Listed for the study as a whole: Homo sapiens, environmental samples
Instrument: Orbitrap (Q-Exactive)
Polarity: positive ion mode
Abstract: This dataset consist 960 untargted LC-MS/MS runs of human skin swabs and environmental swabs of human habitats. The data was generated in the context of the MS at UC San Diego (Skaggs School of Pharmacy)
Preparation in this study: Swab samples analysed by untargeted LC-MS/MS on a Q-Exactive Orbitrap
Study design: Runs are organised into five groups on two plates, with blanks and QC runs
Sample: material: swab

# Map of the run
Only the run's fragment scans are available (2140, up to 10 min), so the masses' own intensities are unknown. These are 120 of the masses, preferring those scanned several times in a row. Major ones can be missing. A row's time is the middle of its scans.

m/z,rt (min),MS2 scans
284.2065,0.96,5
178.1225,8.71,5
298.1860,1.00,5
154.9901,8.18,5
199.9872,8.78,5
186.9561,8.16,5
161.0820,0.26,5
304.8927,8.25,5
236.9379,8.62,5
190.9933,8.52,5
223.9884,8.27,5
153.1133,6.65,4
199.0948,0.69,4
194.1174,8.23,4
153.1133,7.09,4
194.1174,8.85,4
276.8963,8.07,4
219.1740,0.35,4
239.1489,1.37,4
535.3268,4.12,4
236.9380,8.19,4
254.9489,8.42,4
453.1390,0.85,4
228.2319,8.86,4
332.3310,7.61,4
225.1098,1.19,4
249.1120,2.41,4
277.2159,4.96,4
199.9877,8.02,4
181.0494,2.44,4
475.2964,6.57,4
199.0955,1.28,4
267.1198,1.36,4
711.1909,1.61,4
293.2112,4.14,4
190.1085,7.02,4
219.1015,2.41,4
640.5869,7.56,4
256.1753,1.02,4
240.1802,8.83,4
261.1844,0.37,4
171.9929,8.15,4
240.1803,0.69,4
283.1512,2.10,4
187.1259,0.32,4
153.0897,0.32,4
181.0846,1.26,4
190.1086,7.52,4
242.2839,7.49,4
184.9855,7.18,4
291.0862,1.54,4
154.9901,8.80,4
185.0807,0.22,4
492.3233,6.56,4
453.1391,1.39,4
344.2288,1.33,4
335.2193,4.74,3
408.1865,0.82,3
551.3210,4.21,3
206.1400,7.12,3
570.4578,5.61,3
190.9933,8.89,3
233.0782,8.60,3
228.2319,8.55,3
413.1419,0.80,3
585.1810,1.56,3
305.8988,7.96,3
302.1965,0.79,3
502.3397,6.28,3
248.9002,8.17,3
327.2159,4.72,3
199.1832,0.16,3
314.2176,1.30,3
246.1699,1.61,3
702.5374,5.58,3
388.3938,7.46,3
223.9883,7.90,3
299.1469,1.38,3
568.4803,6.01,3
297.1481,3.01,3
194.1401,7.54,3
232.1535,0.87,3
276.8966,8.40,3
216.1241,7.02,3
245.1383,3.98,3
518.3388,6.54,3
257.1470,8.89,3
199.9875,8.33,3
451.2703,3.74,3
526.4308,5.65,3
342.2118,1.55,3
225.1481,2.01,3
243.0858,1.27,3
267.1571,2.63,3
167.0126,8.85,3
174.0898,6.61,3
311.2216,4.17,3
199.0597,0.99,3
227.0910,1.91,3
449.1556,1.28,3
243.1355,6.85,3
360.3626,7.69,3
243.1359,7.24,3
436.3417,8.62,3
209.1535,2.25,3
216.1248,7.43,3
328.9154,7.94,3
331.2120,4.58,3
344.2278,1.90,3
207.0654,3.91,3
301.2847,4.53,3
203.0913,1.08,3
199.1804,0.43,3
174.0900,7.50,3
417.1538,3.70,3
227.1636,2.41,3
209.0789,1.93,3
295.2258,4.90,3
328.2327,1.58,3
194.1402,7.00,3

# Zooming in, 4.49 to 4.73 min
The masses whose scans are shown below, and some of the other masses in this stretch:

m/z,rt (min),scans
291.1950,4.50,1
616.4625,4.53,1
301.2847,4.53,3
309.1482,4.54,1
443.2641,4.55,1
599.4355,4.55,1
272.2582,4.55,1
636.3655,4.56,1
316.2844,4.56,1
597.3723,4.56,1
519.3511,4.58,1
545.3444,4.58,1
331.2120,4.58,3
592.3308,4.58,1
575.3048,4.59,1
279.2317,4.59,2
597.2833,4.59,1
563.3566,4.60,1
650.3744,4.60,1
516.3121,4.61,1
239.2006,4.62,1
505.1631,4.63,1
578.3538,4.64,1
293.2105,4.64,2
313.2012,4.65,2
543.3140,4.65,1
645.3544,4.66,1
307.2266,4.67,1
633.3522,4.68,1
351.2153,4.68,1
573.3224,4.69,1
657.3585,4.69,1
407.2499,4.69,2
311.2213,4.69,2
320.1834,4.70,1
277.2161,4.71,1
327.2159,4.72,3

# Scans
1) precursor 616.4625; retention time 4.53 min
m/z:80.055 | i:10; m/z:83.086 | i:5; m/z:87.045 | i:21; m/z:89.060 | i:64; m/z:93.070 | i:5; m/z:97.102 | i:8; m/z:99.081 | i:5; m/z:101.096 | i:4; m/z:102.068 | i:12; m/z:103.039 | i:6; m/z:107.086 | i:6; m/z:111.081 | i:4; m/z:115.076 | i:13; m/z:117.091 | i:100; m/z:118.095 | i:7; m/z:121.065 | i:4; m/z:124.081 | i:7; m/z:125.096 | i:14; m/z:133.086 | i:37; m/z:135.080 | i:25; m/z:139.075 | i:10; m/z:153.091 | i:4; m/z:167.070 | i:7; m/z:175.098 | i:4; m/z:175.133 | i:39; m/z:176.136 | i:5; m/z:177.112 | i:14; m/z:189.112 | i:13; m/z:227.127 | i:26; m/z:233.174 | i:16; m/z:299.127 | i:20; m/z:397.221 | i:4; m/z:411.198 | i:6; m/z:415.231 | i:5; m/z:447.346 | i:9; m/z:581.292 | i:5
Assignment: [M+NH4]+ of C30H62O11; probably PPG (10), CC(O)COC(C)COC(C)COC(C)COC(C)COC(C)COC(C)COC(C)COC(C)COC(C)CO or a near isomer. Confidence 0.84. Likely class: Organooxygen compounds.
Peak assignments:
- 83.086 C6H11+
- 87.045 C4H7O2+
- 89.060 C4H9O2+
- 93.070 C7H9+
- 97.102 C7H13+
- 99.081 C6H11O+
- 103.039 C4H7O3+
- 107.086 C8H11+
- 111.081 C7H11O+
- 115.076 C6H11O2+
- 117.091 C6H13O2+
- 121.065 C8H9O+
- 125.096 C8H13O+
- 135.080 C9H11O+
- 139.075 C8H11O2+
- 153.091 C9H13O2+
- 167.070 C9H11O3+
- 175.098 C8H15O4+
- 175.133 C9H19O3+
- 177.112 C8H17O4+
- 189.112 C9H17O4+
- 227.127 C12H19O4+
- 233.174 C12H25O4+
Candidates for C30H62O11 [M+NH4]+, with the chance of each:
- PPG (10), CC(O)COC(C)COC(C)COC(C)COC(C)COC(C)COC(C)COC(C)COC(C)COC(C)CO: 44%
- CC(O)COC(C)COC(C)COC(C)COC(C)COCC(C)OCC(C)OCC(C)OCC(C)OCC(C)O: 5%
- not listed: 51%

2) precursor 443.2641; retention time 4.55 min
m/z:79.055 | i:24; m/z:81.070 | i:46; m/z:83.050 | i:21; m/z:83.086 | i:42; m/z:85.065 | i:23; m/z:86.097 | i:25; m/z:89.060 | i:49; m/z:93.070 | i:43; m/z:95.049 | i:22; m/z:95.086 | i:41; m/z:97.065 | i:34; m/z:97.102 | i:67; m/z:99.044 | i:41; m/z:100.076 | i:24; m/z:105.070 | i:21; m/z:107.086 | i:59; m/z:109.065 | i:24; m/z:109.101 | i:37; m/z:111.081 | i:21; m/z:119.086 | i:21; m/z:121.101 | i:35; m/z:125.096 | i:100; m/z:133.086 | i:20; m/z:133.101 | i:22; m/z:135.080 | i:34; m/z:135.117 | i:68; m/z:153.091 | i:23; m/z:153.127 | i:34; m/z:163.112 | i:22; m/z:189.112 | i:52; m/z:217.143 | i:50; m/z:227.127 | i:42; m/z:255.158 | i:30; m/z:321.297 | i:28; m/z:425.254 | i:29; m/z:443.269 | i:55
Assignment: Mass differences fit H2O to 425.254. Low-mass fragments fit 135.117 C10H15+, 125.096 C8H13O+, 121.101 C9H13+, 119.086 C9H11+, 111.081 C7H11O+, 109.101 C8H13+, 109.065 C7H9O+, 107.086 C8H11+, 105.070 C8H9+, 100.076 C5H10NO+, 99.044 C5H7O2+, 97.102 C7H13+, 97.065 C6H9O+, 95.086 C7H11+, 95.049 C6H7O+, 93.070 C7H9+, 89.060 C4H9O2+, 86.097 C5H12N+, 85.065 C5H9O+, 83.086 C6H11+, 83.050 C5H7O+, 81.070 C6H9+, 79.055 C6H7+. Often a marker: 89.060 (polyethylene glycol unit), 86.097 (leucine or isoleucine immonium); isomers are possible.

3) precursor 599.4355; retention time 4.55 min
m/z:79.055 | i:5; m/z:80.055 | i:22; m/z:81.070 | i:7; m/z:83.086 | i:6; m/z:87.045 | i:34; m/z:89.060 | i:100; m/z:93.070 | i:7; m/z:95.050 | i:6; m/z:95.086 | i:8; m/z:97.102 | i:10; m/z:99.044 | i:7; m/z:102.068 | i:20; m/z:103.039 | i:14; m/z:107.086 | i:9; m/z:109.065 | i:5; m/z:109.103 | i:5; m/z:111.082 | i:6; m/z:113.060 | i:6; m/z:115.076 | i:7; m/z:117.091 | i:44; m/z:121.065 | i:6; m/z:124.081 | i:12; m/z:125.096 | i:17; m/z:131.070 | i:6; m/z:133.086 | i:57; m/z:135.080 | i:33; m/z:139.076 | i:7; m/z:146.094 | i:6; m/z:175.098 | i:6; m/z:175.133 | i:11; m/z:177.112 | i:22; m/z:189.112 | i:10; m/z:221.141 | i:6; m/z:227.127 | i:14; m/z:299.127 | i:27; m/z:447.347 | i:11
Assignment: Elutes with scan 1, and the two masses fit one molecule, C30H62O11, as [M+NH4]+ there and [M+H]+ here. The ion is then C30H63O11+.
Peak assignments:
- 79.055 C6H7+
- 81.070 C6H9+
- 83.086 C6H11+
- 87.045 C4H7O2+
- 89.060 C4H9O2+
- 93.070 C7H9+
- 95.050 C6H7O+
- 95.086 C7H11+
- 97.102 C7H13+
- 99.044 C5H7O2+
- 103.039 C4H7O3+
- 107.086 C8H11+
- 109.065 C7H9O+
- 113.060 C6H9O2+
- 115.076 C6H11O2+
- 117.091 C6H13O2+
- 121.065 C8H9O+
- 125.096 C8H13O+
- 131.070 C6H11O3+
- 135.080 C9H11O+
- 139.076 C8H11O2+
- 175.133 C9H19O3+
- 177.112 C8H17O4+
- 189.112 C9H17O4+
- 227.127 C12H19O4+

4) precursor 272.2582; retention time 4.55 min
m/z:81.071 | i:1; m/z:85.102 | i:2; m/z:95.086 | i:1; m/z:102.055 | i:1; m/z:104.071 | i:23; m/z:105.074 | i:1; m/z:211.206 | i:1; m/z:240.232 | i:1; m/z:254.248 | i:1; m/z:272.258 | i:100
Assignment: [M+H]+ of C16H33NO2; probably 2-(Dodecyldimethylammonio)acetate, CCCCCCCCCCCC[N+](C)(C)CC(=O)[O-] or a near isomer. Confidence 0.78.
Peak assignments:
- 85.102 C6H13+ (C10H21NO2 lost)
- 104.071 C4H10NO2+ (C12H24 lost)
- 272.258 precursor

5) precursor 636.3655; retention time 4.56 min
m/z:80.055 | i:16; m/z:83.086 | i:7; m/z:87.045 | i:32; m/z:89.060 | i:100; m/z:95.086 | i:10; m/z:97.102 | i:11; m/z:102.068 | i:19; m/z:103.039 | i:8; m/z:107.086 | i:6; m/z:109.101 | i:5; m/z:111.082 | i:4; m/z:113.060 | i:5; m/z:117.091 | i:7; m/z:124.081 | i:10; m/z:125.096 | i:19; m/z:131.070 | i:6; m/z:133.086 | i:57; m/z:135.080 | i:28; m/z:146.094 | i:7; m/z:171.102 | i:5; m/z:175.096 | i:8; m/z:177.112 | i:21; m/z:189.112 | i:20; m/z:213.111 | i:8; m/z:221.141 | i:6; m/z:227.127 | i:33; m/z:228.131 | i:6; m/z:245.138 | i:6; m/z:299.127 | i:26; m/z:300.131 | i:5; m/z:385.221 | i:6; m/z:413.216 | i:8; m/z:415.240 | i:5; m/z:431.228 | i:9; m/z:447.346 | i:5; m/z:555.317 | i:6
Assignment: Low-mass fragments fit 171.102 C9H15O3+, 125.096 C8H13O+, 117.091 C6H13O2+, 113.060 C6H9O2+, 107.086 C8H11+, 103.039 C4H7O3+, 97.102 C7H13+, 95.086 C7H11+, 89.060 C4H9O2+, 87.045 C4H7O2+, 83.086 C6H11+. Often a marker: 89.060 (polyethylene glycol unit); isomers are possible.

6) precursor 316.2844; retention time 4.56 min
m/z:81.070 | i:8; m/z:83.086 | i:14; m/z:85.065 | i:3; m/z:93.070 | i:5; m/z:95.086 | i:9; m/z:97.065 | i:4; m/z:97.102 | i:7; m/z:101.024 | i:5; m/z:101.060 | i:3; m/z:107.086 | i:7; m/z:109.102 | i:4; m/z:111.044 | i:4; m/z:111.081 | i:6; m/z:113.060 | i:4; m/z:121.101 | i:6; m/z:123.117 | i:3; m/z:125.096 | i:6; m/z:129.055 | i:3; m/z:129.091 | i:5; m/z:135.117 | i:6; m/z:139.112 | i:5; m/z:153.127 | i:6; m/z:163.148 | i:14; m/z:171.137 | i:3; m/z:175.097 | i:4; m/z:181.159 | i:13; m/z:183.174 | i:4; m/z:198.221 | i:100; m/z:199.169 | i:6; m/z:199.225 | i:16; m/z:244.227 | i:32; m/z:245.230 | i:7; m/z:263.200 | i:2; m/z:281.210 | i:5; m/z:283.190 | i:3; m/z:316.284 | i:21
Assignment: C18H38NO3+; most likely C18H37NO3 as [M+H]+. No structure assigned. Confidence 0.84.
Peak assignments:
- 81.070 C6H9+
- 83.086 C6H11+
- 93.070 C7H9+
- 95.086 C7H11+
- 97.102 C7H13+
- 101.024 C4H5O3+
- 107.086 C8H11+
- 109.102 C8H13+
- 111.081 C7H11O+
- 121.101 C9H13+
- 125.096 C8H13O+
- 129.091 C7H13O2+ (C11H25NO lost)
- 135.117 C10H15+
- 139.112 C9H15O+
- 153.127 C10H17O+
- 163.148 C12H19+
- 183.174 C12H23O+ (C6H15NO2 lost)
- 198.221 C13H28N+ (C5H10O3 lost)
- 199.169 C12H23O2+ (C6H15NO lost)
- 244.227 C14H30NO2+ (C4H8O lost)
- 316.284 precursor

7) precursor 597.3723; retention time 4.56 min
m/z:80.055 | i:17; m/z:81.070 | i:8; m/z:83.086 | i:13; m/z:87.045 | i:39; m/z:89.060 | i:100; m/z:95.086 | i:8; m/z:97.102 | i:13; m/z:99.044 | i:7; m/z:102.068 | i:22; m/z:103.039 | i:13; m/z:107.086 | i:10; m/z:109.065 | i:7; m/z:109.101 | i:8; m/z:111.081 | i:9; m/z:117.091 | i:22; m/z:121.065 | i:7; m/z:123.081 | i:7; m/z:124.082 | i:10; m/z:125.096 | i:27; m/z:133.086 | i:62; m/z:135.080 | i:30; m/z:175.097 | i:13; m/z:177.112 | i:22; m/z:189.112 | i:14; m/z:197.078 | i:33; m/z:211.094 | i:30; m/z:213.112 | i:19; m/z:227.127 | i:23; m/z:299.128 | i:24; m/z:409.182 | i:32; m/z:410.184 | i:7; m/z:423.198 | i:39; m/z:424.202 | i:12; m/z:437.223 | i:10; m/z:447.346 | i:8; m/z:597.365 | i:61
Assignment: Low-mass fragments fit 123.081 C8H11O+, 117.091 C6H13O2+, 111.081 C7H11O+, 109.101 C8H13+, 109.065 C7H9O+, 107.086 C8H11+, 103.039 C4H7O3+, 99.044 C5H7O2+, 97.102 C7H13+, 95.086 C7H11+, 89.060 C4H9O2+, 87.045 C4H7O2+, 83.086 C6H11+, 81.070 C6H9+. Often a marker: 89.060 (polyethylene glycol unit); isomers are possible.

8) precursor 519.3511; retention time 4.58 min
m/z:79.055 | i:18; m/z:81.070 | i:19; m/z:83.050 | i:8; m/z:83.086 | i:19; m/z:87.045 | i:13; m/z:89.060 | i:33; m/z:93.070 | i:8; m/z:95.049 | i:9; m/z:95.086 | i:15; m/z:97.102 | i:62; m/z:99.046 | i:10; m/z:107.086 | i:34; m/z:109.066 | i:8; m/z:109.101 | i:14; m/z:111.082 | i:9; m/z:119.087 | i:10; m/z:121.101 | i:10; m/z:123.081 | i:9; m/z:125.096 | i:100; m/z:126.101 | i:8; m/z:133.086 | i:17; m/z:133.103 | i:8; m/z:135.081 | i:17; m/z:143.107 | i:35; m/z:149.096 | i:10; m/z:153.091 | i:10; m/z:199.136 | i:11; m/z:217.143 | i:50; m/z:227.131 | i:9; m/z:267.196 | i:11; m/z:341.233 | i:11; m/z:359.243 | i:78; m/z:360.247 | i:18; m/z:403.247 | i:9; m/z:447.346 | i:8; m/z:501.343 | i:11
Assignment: Tentative composition C27H51O9+.
Peak assignments:
- 79.055 C6H7+
- 81.070 C6H9+
- 83.050 C5H7O+
- 83.086 C6H11+
- 87.045 C4H7O2+
- 89.060 C4H9O2+
- 93.070 C7H9+
- 95.049 C6H7O+
- 95.086 C7H11+
- 97.102 C7H13+
- 107.086 C8H11+
- 109.101 C8H13+
- 121.101 C9H13+
- 123.081 C8H11O+
- 125.096 C8H13O+
- 135.081 C9H11O+
- 143.107 C8H15O2+
- 149.096 C10H13O+
- 153.091 C9H13O2+
- 217.143 C11H21O4+
- 267.196 C16H27O3+
- 341.233 C19H33O5+ (C8H18O4 lost)
- 359.243 C19H35O6+ (C8H16O3 lost)
- 403.247 C24H35O5+
- 501.343 C27H49O8+ (H2O lost)

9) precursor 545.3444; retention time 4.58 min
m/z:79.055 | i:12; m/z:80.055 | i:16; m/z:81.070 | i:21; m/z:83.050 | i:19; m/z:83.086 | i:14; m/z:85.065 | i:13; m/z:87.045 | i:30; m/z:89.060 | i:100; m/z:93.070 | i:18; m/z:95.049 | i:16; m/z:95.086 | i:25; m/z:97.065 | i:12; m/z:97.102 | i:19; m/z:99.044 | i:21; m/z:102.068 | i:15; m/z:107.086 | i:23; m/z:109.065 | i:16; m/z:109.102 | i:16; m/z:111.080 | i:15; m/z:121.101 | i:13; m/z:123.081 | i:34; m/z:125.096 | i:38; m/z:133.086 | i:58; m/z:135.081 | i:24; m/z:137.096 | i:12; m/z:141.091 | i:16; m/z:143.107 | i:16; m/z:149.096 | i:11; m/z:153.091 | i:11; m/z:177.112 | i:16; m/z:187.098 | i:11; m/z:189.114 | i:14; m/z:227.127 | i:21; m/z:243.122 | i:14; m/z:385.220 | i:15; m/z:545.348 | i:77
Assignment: C30H50NaO7+; most likely C30H50O7 as [M+Na]+. No structure assigned. This scan alone may not settle the call. Confidence 0.89.
Peak assignments:
- 79.055 C6H7+
- 81.070 C6H9+
- 83.050 C5H7O+
- 83.086 C6H11+
- 85.065 C5H9O+
- 87.045 C4H7O2+
- 93.070 C7H9+
- 95.049 C6H7O+
- 95.086 C7H11+
- 97.065 C6H9O+
- 97.102 C7H13+
- 99.044 C5H7O2+
- 107.086 C8H11+
- 109.065 C7H9O+
- 109.102 C8H13+
- 111.080 C7H11O+
- 121.101 C9H13+
- 123.081 C8H11O+
- 125.096 C8H13O+
- 135.081 C9H11O+
- 137.096 C9H13O+
- 141.091 C8H13O2+
- 143.107 C8H15O2+
- 149.096 C10H13O+
- 153.091 C9H13O2+
- 243.122 C10H20NaO5+
- 385.220 C18H34NaO7+ (C12H16 lost)
- 545.348 precursor

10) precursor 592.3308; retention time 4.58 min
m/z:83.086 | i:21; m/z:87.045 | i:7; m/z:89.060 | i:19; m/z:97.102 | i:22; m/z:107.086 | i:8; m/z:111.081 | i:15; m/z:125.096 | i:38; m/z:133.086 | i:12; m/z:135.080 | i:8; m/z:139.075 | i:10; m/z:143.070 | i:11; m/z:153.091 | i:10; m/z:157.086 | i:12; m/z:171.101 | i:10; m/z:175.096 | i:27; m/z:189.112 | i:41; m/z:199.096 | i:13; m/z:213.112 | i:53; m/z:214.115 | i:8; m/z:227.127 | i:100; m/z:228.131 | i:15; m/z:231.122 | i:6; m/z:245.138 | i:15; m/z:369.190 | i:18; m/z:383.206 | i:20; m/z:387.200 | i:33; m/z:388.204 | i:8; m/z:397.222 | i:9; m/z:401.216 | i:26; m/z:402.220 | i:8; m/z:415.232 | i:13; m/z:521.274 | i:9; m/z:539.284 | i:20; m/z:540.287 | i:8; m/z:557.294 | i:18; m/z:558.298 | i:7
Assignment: Tentative composition C28H50NO12+.
Peak assignments:
- 83.086 C6H11+
- 87.045 C4H7O2+
- 89.060 C4H9O2+
- 97.102 C7H13+
- 107.086 C8H11+
- 111.081 C7H11O+
- 125.096 C8H13O+
- 135.080 C9H11O+
- 139.075 C8H11O2+
- 143.070 C7H11O3+
- 153.091 C9H13O2+
- 157.086 C8H13O3+
- 171.101 C9H15O3+
- 175.096 C8H15O4+
- 189.112 C9H17O4+
- 199.096 C10H15O4+
- 213.112 C11H17O4+
- 227.127 C12H19O4+
- 231.122 C11H19O5+
- 245.138 C12H21O5+
- 369.190 C19H29O7+
- 383.206 C20H31O7+
- 387.200 C19H31O8+
- 397.222 C21H33O7+ (C7H17NO5 lost)
- 401.216 C20H33O8+ (C8H17NO4 lost)
- 415.232 C21H35O8+ (C7H15NO4 lost)
- 521.274 C28H41O9+
- 539.284 C28H43O10+ (2 H2O + NH3 lost)
- 557.294 C28H45O11+ (H2O + NH3 lost)

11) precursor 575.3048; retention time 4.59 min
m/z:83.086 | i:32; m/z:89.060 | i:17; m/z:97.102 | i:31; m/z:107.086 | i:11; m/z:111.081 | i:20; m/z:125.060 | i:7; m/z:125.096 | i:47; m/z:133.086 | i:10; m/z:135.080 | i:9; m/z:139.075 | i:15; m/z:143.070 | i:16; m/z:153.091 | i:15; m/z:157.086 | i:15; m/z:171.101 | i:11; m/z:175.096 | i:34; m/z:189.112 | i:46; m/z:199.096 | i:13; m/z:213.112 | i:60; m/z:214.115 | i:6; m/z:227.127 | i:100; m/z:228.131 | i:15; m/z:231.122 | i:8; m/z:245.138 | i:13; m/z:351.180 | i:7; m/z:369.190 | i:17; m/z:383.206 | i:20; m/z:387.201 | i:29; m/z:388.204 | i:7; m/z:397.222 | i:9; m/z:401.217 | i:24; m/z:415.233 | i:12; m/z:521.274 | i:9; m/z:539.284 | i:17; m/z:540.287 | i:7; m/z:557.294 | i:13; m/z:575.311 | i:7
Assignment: Tentative composition C28H47O12+.
Peak assignments:
- 83.086 C6H11+
- 89.060 C4H9O2+
- 97.102 C7H13+
- 107.086 C8H11+
- 111.081 C7H11O+
- 125.060 C7H9O2+
- 125.096 C8H13O+
- 135.080 C9H11O+
- 139.075 C8H11O2+
- 143.070 C7H11O3+
- 153.091 C9H13O2+
- 157.086 C8H13O3+
- 171.101 C9H15O3+
- 175.096 C8H15O4+
- 189.112 C9H17O4+
- 199.096 C10H15O4+
- 213.112 C11H17O4+
- 227.127 C12H19O4+
- 245.138 C12H21O5+
- 351.180 C19H27O6+
- 369.190 C19H29O7+
- 383.206 C20H31O7+ (C8H16O5 lost)
- 387.201 C19H31O8+ (C9H16O4 lost)
- 397.222 C21H33O7+ (C7H14O5 lost)
- 401.217 C20H33O8+ (C8H14O4 lost)
- 415.233 C21H35O8+ (C7H12O4 lost)
- 521.274 C28H41O9+ (3 H2O lost)
- 539.284 C28H43O10+ (2 H2O lost)
- 557.294 C28H45O11+ (H2O lost)
- 575.311 precursor

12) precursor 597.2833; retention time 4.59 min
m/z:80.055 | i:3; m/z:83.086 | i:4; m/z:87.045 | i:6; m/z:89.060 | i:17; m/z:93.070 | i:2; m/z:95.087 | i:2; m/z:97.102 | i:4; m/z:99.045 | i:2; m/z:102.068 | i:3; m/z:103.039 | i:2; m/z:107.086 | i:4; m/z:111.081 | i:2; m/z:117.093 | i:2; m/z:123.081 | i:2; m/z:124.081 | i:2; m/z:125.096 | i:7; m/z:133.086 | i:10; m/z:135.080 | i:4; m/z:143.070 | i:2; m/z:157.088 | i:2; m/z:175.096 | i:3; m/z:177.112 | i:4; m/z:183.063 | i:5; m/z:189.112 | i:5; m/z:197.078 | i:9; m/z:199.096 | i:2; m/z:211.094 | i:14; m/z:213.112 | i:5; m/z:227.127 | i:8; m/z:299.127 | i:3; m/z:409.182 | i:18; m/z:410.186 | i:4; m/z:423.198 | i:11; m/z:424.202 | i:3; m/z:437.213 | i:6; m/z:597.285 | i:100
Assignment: Low-mass fragments fit 125.096 C8H13O+, 123.081 C8H11O+, 111.081 C7H11O+, 107.086 C8H11+, 103.039 C4H7O3+, 97.102 C7H13+, 93.070 C7H9+, 89.060 C4H9O2+, 87.045 C4H7O2+, 83.086 C6H11+. Often a marker: 89.060 (polyethylene glycol unit); isomers are possible.

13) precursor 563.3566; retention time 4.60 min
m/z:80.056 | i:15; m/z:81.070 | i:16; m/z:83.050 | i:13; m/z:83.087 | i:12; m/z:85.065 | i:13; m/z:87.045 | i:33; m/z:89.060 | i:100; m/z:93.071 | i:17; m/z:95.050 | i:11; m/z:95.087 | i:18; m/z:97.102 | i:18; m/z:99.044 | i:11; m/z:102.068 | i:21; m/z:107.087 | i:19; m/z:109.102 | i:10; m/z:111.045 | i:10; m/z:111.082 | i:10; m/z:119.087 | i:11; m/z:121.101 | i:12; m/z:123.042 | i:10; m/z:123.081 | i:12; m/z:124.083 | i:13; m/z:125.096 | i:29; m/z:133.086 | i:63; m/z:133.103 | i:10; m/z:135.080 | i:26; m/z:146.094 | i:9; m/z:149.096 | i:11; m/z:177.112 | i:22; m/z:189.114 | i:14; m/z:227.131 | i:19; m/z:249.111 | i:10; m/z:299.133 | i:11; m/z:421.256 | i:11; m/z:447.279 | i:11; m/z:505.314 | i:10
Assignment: Tentative composition C32H51O8+. This scan alone may not settle the call. Confidence 0.81.
Peak assignments:
- 81.070 C6H9+
- 83.050 C5H7O+
- 85.065 C5H9O+
- 87.045 C4H7O2+
- 95.050 C6H7O+
- 97.102 C7H13+
- 99.044 C5H7O2+
- 109.102 C8H13+
- 111.045 C6H7O2+
- 121.101 C9H13+
- 123.081 C8H11O+
- 125.096 C8H13O+
- 135.080 C9H11O+
- 149.096 C10H13O+

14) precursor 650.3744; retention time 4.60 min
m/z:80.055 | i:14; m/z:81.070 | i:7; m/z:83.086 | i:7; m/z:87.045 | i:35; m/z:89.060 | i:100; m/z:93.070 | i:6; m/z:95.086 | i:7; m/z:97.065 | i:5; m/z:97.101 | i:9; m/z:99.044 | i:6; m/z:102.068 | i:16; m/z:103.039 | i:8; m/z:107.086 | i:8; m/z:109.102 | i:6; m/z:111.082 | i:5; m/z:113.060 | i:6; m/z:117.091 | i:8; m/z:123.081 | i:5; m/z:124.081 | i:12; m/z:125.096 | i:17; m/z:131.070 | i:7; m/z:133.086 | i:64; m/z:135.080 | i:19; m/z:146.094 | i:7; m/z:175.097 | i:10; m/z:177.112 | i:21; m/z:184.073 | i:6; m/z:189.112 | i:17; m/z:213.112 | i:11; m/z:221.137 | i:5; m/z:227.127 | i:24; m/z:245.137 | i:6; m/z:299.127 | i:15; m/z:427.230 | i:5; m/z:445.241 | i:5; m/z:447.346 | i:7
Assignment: Tentative composition C31H56NO13+.
Peak assignments:
- 81.070 C6H9+
- 83.086 C6H11+
- 87.045 C4H7O2+
- 89.060 C4H9O2+
- 93.070 C7H9+
- 95.086 C7H11+
- 97.065 C6H9O+
- 97.101 C7H13+
- 99.044 C5H7O2+
- 103.039 C4H7O3+
- 107.086 C8H11+
- 109.102 C8H13+
- 111.082 C7H11O+
- 113.060 C6H9O2+
- 117.091 C6H13O2+
- 123.081 C8H11O+
- 125.096 C8H13O+
- 131.070 C6H11O3+
- 135.080 C9H11O+
- 175.097 C8H15O4+
- 177.112 C8H17O4+
- 189.112 C9H17O4+
- 213.112 C11H17O4+
- 227.127 C12H19O4+
- 299.127 C18H19O4+
- 447.346 C28H47O4+

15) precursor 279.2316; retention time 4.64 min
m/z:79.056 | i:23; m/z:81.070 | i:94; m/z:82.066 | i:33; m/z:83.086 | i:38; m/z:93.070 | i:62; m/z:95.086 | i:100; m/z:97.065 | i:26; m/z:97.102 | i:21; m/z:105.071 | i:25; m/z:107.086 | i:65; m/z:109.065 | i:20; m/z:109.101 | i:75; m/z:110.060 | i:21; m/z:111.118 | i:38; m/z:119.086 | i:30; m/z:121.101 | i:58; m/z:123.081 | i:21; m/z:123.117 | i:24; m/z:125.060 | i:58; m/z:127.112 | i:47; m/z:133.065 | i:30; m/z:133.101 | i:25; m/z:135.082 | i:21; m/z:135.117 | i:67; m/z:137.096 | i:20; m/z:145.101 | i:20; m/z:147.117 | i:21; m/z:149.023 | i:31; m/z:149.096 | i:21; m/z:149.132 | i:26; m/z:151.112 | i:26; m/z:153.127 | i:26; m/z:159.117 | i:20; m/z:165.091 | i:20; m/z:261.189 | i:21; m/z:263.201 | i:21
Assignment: Low-mass fragments fit 149.132 C11H17+, 147.117 C11H15+, 135.117 C10H15+, 127.112 C8H15O+, 123.117 C9H15+, 123.081 C8H11O+, 121.101 C9H13+, 119.086 C9H11+, 109.101 C8H13+, 109.065 C7H9O+, 107.086 C8H11+, 97.102 C7H13+, 97.065 C6H9O+, 95.086 C7H11+, 93.070 C7H9+, 83.086 C6H11+, 81.070 C6H9+.

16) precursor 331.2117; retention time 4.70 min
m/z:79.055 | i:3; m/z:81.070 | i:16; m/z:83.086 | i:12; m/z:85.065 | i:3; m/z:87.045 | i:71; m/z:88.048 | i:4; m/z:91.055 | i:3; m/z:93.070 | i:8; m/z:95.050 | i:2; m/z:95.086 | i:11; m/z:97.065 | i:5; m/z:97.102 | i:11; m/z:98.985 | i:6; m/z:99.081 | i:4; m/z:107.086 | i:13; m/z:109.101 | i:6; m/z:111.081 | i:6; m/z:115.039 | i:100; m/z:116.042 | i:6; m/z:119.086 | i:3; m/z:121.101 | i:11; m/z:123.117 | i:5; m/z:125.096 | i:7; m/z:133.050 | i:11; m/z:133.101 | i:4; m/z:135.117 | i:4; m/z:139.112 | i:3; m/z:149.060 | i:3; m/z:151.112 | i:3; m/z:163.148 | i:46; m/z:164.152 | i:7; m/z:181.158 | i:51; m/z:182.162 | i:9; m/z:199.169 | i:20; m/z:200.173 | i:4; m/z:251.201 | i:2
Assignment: C17H31O6+; most likely C17H30O6 as [M+H]+. No structure assigned. Confidence 0.81.
Peak assignments:
- 81.070 C6H9+
- 83.086 C6H11+
- 87.045 C4H7O2+
- 93.070 C7H9+
- 95.086 C7H11+
- 97.065 C6H9O+
- 97.102 C7H13+
- 99.081 C6H11O+
- 107.086 C8H11+
- 109.101 C8H13+
- 111.081 C7H11O+
- 115.039 C5H7O3+
- 121.101 C9H13+
- 123.117 C9H15+
- 125.096 C8H13O+
- 133.050 C5H9O4+ (C12H22O2 lost)
- 135.117 C10H15+ (C7H16O6 lost)
- 163.148 C12H19+ (C5H12O6 lost)
- 181.158 C12H21O+ (C5H10O5 lost)
- 199.169 C12H23O2+ (C5H8O4 lost)

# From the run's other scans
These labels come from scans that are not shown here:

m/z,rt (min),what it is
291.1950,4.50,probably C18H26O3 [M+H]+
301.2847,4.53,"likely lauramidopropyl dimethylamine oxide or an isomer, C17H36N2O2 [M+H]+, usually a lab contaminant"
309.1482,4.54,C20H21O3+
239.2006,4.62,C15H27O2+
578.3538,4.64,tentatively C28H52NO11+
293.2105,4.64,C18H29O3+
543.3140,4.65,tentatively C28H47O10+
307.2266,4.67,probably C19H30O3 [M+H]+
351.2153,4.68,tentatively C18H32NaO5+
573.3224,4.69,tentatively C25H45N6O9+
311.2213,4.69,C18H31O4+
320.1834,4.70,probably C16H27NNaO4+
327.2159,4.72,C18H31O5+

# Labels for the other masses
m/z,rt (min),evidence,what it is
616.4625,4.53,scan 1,"likely PPG (10) or an isomer, C30H62O11 [M+NH4]+, usually a lab contaminant"
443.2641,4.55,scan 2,not assigned
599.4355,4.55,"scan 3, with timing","probably [M+H]+ of the molecule that gives 616.4625 (likely PPG (10) or an isomer), usually a lab contaminant"
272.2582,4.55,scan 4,"likely 2-(Dodecyldimethylammonio)acetate or an isomer, C16H33NO2 [M+H]+, usually a lab contaminant"
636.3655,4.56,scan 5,not assigned
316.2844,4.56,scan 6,probably C18H37NO3 [M+H]+
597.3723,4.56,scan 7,not assigned
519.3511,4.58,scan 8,tentatively C27H51O9+
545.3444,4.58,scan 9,probably C30H50O7 [M+Na]+
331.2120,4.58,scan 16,probably C17H30O6 [M+H]+
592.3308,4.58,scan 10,tentatively C28H50NO12+
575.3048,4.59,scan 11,tentatively C28H47O12+
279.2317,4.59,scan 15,not assigned
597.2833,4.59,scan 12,not assigned
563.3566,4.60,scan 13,tentatively C32H51O8+
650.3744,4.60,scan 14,tentatively C31H56NO13+
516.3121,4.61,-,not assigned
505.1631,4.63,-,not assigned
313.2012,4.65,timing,probably [M+H-H2O]+ of the molecule that gives 331.2120 (C17H30O6)
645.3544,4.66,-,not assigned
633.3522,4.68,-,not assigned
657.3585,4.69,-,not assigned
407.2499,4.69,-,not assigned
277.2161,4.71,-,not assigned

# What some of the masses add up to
- At 4.53 min, 2 masses probably come from one molecule, likely PPG (10) or an isomer (C30H62O11), usually a lab contaminant: 616.4625 [M+NH4]+ and 599.4355 [M+H]+.
- At 4.58 min, 2 masses probably come from one molecule, C17H30O6: 331.2120 [M+H]+ and 313.2012 [M+H-H2O]+.